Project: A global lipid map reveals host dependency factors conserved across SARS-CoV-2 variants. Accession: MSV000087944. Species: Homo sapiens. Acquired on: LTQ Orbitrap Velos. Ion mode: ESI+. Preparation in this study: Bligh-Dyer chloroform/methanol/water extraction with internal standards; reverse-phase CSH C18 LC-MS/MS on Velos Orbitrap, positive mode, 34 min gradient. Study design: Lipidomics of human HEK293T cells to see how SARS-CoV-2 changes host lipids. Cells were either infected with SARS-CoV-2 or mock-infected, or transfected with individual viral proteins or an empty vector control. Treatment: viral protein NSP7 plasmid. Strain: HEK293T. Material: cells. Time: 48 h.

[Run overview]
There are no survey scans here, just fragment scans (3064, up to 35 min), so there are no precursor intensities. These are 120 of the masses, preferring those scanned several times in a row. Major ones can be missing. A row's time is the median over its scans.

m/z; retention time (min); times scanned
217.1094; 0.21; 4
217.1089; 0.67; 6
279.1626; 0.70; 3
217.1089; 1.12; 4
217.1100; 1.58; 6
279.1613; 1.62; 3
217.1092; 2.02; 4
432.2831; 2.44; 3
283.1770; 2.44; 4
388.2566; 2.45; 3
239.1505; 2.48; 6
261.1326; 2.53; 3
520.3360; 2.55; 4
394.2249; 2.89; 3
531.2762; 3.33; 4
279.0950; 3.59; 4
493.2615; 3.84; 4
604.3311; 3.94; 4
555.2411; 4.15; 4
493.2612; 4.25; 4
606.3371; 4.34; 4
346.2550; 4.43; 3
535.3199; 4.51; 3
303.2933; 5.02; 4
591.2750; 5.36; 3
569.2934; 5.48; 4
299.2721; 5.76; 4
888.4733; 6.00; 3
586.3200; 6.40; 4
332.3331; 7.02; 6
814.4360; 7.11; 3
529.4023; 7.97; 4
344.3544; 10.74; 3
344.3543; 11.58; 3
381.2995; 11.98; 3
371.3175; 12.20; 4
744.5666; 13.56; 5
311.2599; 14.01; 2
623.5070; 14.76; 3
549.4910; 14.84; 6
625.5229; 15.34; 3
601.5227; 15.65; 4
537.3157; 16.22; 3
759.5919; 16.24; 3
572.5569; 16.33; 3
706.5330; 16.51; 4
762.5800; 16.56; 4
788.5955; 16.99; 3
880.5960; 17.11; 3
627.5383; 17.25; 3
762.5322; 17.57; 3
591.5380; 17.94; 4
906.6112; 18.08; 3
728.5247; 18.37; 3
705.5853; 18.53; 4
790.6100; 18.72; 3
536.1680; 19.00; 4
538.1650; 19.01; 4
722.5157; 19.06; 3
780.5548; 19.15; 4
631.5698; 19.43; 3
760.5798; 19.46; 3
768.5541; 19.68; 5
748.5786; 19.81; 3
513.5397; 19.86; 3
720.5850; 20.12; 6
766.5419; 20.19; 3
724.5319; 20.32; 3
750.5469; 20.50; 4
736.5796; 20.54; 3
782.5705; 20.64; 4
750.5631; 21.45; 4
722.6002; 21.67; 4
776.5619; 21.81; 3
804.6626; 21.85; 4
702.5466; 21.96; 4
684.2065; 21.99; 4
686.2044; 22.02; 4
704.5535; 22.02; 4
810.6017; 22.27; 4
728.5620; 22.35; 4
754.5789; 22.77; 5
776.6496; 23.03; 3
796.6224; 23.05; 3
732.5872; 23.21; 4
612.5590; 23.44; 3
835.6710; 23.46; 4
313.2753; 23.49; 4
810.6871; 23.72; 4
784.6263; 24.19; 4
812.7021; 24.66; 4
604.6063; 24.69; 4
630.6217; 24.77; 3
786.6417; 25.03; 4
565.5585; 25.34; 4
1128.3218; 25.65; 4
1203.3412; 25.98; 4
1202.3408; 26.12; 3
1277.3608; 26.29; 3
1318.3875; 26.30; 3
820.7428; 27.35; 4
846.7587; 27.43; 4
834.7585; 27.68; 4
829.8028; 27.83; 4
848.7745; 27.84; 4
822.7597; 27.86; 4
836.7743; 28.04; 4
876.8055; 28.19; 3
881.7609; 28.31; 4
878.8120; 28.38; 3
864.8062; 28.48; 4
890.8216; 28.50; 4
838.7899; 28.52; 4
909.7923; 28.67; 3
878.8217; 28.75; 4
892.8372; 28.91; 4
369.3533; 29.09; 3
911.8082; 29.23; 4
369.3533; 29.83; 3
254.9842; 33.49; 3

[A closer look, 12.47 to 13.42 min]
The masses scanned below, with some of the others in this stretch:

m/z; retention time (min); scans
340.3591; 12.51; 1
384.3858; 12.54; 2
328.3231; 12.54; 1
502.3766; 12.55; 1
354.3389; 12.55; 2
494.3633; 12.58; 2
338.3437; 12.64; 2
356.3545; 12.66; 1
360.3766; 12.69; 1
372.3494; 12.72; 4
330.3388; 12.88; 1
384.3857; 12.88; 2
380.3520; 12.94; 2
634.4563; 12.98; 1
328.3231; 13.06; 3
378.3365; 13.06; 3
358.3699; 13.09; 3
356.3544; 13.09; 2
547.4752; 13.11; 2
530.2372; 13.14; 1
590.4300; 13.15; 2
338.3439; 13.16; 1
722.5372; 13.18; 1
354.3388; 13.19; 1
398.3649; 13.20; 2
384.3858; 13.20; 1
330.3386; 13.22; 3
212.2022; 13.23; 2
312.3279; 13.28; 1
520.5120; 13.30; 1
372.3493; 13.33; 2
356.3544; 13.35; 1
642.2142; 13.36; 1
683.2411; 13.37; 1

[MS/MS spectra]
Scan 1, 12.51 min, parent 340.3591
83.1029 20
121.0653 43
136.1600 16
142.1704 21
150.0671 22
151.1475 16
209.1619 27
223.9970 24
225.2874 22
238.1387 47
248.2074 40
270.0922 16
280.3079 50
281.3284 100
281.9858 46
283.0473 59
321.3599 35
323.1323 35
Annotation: Best ion formula, uncertain: C22H46NO+. This scan alone may not settle the call. Much of the strong signal is not assigned to this ion.

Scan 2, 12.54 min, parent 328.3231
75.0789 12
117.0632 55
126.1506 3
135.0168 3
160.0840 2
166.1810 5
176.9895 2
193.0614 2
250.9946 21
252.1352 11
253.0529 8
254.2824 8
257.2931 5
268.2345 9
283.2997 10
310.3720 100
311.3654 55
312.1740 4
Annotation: Best ion formula, uncertain: C20H42NO2+. Much of the strong signal is not assigned to this ion.

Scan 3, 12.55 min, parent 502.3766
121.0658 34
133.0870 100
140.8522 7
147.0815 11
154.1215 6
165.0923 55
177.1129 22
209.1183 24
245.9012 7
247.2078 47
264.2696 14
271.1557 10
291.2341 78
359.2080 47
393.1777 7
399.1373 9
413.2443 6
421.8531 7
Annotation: [M+NH4]+ of C27H48O7; a weak lead is CCCCCCCCCc1ccc(OCCOCCOCCOCCOCCOCCO)cc1 or something close to it. (p = 0.51).
Assigned peaks: m/z 359.2080 C18H31O7+; m/z 271.1557 C14H23O5+; m/z 264.2696 C18H34N+; m/z 247.2078 C17H27O+; m/z 209.1183 C12H17O3+; m/z 165.0923 C10H13O2+; m/z 147.0815 C10H11O+; m/z 121.0658 C8H9O+
Candidates for C27H48O7 [M+NH4]+, with the chance of each: CCCCCCCCCc1ccc(OCCOCCOCCOCCOCCOCCO)cc1 0.37; CCCCCCC(C)(C)c1ccc(OCCOCCOCCOCCOCCOCCO)cc1 0.29; CCC(C)CCC(CC)c1ccc(OCCOCCOCCOCCOCCOCCO)cc1 0.04; other 0.30

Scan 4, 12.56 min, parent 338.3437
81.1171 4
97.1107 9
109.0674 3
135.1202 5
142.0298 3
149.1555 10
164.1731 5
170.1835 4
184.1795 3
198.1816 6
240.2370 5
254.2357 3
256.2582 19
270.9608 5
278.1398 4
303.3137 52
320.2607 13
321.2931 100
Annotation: Best ion formula, uncertain: C22H44NO+. This scan alone may not settle the call. Much of the strong signal is not assigned to this ion.

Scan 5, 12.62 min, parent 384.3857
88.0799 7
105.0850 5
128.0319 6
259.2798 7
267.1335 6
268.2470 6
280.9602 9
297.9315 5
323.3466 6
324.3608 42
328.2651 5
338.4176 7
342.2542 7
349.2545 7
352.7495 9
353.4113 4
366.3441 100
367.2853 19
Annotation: Best ion formula, uncertain: C24H50NO2+. Much of the strong signal is not assigned to this ion.

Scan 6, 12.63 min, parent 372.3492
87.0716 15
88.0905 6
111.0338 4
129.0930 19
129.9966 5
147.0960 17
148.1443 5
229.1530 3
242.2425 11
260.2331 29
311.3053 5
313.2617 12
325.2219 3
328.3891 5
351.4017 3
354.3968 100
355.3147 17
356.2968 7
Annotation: Best ion formula, uncertain: C22H46NO3+. Much of the strong signal is not assigned to this ion.

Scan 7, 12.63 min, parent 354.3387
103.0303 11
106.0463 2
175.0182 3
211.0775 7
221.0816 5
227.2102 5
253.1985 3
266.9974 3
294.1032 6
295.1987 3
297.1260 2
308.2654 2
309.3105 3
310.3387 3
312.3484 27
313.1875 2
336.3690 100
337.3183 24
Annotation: Best ion formula, uncertain: C22H44NO2+. Much of the strong signal is not assigned to this ion.

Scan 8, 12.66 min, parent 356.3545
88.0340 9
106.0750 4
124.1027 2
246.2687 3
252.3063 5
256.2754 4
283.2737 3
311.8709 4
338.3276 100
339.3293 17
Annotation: Ion formula C22H46NO2+; adduct and structure open. Much of the strong signal is not assigned to this ion.

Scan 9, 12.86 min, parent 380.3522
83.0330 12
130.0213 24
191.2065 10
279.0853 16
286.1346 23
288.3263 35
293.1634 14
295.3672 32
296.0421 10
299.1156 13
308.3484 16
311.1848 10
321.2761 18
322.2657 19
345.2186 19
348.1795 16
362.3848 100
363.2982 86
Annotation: Best ion formula, uncertain: C22H47NNaO2+. Another ion of the same compound would help confirm this. Much of the strong signal is not assigned to this ion.

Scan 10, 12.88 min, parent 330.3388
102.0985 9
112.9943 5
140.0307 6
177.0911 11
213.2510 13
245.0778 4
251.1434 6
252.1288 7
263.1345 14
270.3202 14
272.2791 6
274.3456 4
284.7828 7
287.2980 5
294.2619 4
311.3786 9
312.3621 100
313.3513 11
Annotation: Best ion formula, uncertain: C20H44NO2+. Much of the strong signal is not assigned to this ion.

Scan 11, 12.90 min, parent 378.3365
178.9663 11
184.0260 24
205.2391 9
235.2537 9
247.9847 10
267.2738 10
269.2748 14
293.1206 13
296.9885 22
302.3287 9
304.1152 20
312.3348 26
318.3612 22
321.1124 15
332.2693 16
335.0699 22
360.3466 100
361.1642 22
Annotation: Ion formula C22H45NNaO2+; adduct and structure open. Another ion of the same compound would help confirm this. Much of the strong signal is not assigned to this ion.

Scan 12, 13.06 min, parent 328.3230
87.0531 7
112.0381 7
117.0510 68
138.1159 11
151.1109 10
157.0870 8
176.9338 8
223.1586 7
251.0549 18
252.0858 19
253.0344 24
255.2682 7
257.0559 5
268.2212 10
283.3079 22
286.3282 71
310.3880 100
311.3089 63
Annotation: Best ion formula, uncertain: C20H42NO2+. Much of the strong signal is not assigned to this ion.

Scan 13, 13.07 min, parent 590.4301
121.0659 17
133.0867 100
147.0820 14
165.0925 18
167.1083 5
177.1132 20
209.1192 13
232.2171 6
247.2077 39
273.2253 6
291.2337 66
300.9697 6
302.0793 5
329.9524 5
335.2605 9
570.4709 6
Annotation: [M+NH4]+ of C31H56O9; a weak lead is CCCCCCCCCc1ccc(OCCOCCOCCOCCOCCOCCOCCOCCO)cc1 or something close to it. (p = 0.52).
Assigned peaks: m/z 291.2337 C19H31O2+; m/z 247.2077 C17H27O+; m/z 209.1192 C12H17O3+; m/z 167.1083 C10H15O2+; m/z 165.0925 C10H13O2+; m/z 147.0820 C10H11O+; m/z 121.0659 C8H9O+
Candidates for C31H56O9 [M+NH4]+, with the chance of each: CCCCCCCCCc1ccc(OCCOCCOCCOCCOCCOCCOCCOCCO)cc1 0.34; CCC(C)CCC(CC)c1ccc(OCCOCCOCCOCCOCCOCCOCCOCCO)cc1 0.04; CCCCCCC(C)(C)c1ccc(OCCOCCOCCOCCOCCOCCOCCOCCO)cc1 0.04; CCCCC(CCCC)c1ccc(OCCOCCOCCOCCOCCOCCOCCOCCO)cc1 0.03; other 0.55

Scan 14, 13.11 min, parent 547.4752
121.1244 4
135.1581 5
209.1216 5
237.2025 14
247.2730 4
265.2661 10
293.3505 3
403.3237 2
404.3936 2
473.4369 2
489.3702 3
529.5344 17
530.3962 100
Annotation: Ion formula C35H63O4+; adduct and structure open. This scan alone may not settle the call. Much of the strong signal is not assigned to this ion.

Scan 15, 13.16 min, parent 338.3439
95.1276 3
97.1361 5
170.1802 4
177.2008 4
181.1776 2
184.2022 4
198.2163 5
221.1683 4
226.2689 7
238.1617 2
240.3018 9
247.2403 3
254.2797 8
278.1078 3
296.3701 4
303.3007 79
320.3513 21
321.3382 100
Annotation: Ion formula C22H44NO+; adduct and structure open. This scan alone may not settle the call.

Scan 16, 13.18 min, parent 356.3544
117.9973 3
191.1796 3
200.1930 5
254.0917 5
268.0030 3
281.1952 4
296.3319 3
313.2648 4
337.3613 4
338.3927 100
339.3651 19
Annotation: Ion formula C22H46NO2+; adduct and structure open. This scan alone may not settle the call. Much of the strong signal is not assigned to this ion.

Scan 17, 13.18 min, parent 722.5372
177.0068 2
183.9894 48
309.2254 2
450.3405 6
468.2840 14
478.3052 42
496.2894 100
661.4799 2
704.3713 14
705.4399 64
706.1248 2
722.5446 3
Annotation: Best ion formula, uncertain: C38H77NO9P+. This scan alone may not settle the call. Much of the strong signal is not assigned to this ion.

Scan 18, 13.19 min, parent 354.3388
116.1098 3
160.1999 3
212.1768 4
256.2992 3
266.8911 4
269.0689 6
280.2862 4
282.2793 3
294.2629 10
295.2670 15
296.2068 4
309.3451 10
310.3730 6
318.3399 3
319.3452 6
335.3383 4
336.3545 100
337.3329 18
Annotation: Ion formula C22H44NO2+; adduct and structure open. This scan alone may not settle the call. Much of the strong signal is not assigned to this ion.

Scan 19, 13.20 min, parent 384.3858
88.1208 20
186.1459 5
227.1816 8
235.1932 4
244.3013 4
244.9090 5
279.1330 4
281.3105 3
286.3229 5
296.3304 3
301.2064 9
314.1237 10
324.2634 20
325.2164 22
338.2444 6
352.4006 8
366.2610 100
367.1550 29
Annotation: Best ion formula, uncertain: C24H50NO2+. Much of the strong signal is not assigned to this ion.

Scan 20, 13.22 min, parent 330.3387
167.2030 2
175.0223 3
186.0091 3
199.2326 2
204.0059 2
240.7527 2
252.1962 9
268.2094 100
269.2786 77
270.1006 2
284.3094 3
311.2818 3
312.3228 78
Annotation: Best ion formula, uncertain: C20H44NO2+. Much of the strong signal is not assigned to this ion.

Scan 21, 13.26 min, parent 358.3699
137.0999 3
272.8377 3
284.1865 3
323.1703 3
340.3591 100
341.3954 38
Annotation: Likely formula C22H47NO2 ([M+H]+, ion C22H48NO2+). (p = 0.80).
Assigned peaks: m/z 340.3591 C22H46NO+ (loss of H2O)

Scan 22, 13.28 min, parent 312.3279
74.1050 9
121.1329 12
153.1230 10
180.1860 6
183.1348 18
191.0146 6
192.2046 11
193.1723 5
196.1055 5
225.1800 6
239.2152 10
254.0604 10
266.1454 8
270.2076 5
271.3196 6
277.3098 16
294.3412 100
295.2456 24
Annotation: Best ion formula, uncertain: C20H42NO+. This scan alone may not settle the call. Much of the strong signal is not assigned to this ion.

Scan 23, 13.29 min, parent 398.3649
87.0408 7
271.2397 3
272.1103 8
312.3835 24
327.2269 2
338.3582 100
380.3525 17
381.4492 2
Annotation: Best ion formula, uncertain: C24H48NO3+. This scan alone may not settle the call. Much of the strong signal is not assigned to this ion.

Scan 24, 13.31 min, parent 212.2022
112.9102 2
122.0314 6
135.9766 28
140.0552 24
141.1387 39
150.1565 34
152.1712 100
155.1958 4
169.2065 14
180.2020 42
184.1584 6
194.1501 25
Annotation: Best ion formula, uncertain: C13H26NO+. Much of the strong signal is not assigned to this ion.

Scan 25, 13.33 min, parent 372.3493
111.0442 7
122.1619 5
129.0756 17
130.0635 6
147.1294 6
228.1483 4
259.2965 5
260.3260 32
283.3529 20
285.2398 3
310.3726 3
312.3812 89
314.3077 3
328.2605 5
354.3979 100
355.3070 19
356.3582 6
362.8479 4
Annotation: Best ion formula, uncertain: C22H46NO3+. Much of the strong signal is not assigned to this ion.

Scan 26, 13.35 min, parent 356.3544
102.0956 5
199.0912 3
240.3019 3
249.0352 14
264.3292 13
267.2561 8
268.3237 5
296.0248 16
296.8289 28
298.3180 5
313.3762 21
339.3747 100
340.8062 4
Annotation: Best ion formula, uncertain: C22H46NO2+. Much of the strong signal is not assigned to this ion.

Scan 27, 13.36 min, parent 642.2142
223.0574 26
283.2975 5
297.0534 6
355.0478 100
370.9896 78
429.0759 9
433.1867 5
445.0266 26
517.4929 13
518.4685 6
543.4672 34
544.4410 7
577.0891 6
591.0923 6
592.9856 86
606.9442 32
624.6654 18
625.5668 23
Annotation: Likely siloxane background ion. This scan alone may not settle the call. (p = 0.93)

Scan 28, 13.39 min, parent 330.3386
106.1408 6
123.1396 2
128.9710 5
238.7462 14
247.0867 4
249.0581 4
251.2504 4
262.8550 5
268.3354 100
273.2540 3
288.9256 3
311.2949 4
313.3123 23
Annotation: Ion formula C20H44NO2+; adduct and structure open.

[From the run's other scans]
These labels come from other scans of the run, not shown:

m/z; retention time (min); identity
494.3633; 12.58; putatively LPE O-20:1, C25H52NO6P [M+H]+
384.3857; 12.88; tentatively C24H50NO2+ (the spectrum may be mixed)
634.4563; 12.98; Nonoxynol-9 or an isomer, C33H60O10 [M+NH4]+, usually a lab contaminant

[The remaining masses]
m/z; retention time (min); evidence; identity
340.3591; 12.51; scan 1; tentatively C22H46NO+ (the spectrum may be mixed)
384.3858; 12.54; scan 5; tentatively C24H50NO2+ (the spectrum may be mixed)
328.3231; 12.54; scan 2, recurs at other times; tentatively C20H42NO2+ (the spectrum may be mixed) (perhaps background, or a peak's tail)
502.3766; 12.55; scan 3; tentatively CCCCCCCCCc1ccc(OCCOCCOCCOCCOCCOCCO)cc1 or an isomer, C27H48O7 [M+NH4]+, usually a lab contaminant
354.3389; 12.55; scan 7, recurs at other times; tentatively C22H44NO2+ (the spectrum may be mixed) (perhaps background, or a peak's tail)
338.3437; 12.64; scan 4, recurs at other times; tentatively C22H44NO+ (the spectrum may be mixed) (perhaps background, or a peak's tail)
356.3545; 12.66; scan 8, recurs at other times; probably C22H46NO2+ (the spectrum may be mixed) (perhaps background, or a peak's tail)
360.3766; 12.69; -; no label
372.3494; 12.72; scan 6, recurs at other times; tentatively C22H46NO3+ (the spectrum may be mixed) (perhaps background, or a peak's tail)
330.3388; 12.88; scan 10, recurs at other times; tentatively C20H44NO2+ (the spectrum may be mixed) (perhaps background, or a peak's tail)
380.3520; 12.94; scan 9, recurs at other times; tentatively C22H47NNaO2+ (the spectrum may be mixed) (perhaps background, or a peak's tail)
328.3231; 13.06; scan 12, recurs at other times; tentatively C20H42NO2+ (the spectrum may be mixed) (perhaps background, or a peak's tail)
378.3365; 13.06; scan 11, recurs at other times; probably C22H45NNaO2+ (the spectrum may be mixed) (perhaps background, or a peak's tail)
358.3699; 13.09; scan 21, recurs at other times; probably C22H47NO2 [M+H]+ (perhaps background, or a peak's tail)
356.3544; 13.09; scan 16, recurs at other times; probably C22H46NO2+ (the spectrum may be mixed) (perhaps background, or a peak's tail)
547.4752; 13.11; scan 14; probably C35H63O4+ (the spectrum may be mixed)
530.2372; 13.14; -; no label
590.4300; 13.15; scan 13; tentatively CCCCCCCCCc1ccc(OCCOCCOCCOCCOCCOCCOCCOCCO)cc1 or an isomer, C31H56O9 [M+NH4]+, usually a lab contaminant
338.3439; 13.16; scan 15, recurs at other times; probably C22H44NO+ (perhaps background, or a peak's tail)
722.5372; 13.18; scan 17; tentatively C38H77NO9P+ (the spectrum may be mixed)
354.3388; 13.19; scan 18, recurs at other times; probably C22H44NO2+ (the spectrum may be mixed) (perhaps background, or a peak's tail)
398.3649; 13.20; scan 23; tentatively C24H48NO3+ (the spectrum may be mixed)
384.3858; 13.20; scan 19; tentatively C24H50NO2+ (the spectrum may be mixed)
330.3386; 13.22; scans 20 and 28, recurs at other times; tentatively C20H44NO2+ (the spectrum may be mixed) (perhaps background, or a peak's tail)
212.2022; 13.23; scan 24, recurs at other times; tentatively C13H26NO+ (the spectrum may be mixed) (perhaps background, or a peak's tail)
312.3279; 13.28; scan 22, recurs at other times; tentatively C20H42NO+ (the spectrum may be mixed) (perhaps background, or a peak's tail)
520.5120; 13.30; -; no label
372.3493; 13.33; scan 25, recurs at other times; tentatively C22H46NO3+ (the spectrum may be mixed) (perhaps background, or a peak's tail)
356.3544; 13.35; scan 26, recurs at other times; tentatively C22H46NO2+ (the spectrum may be mixed) (perhaps background, or a peak's tail)
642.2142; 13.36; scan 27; probably a siloxane background ion
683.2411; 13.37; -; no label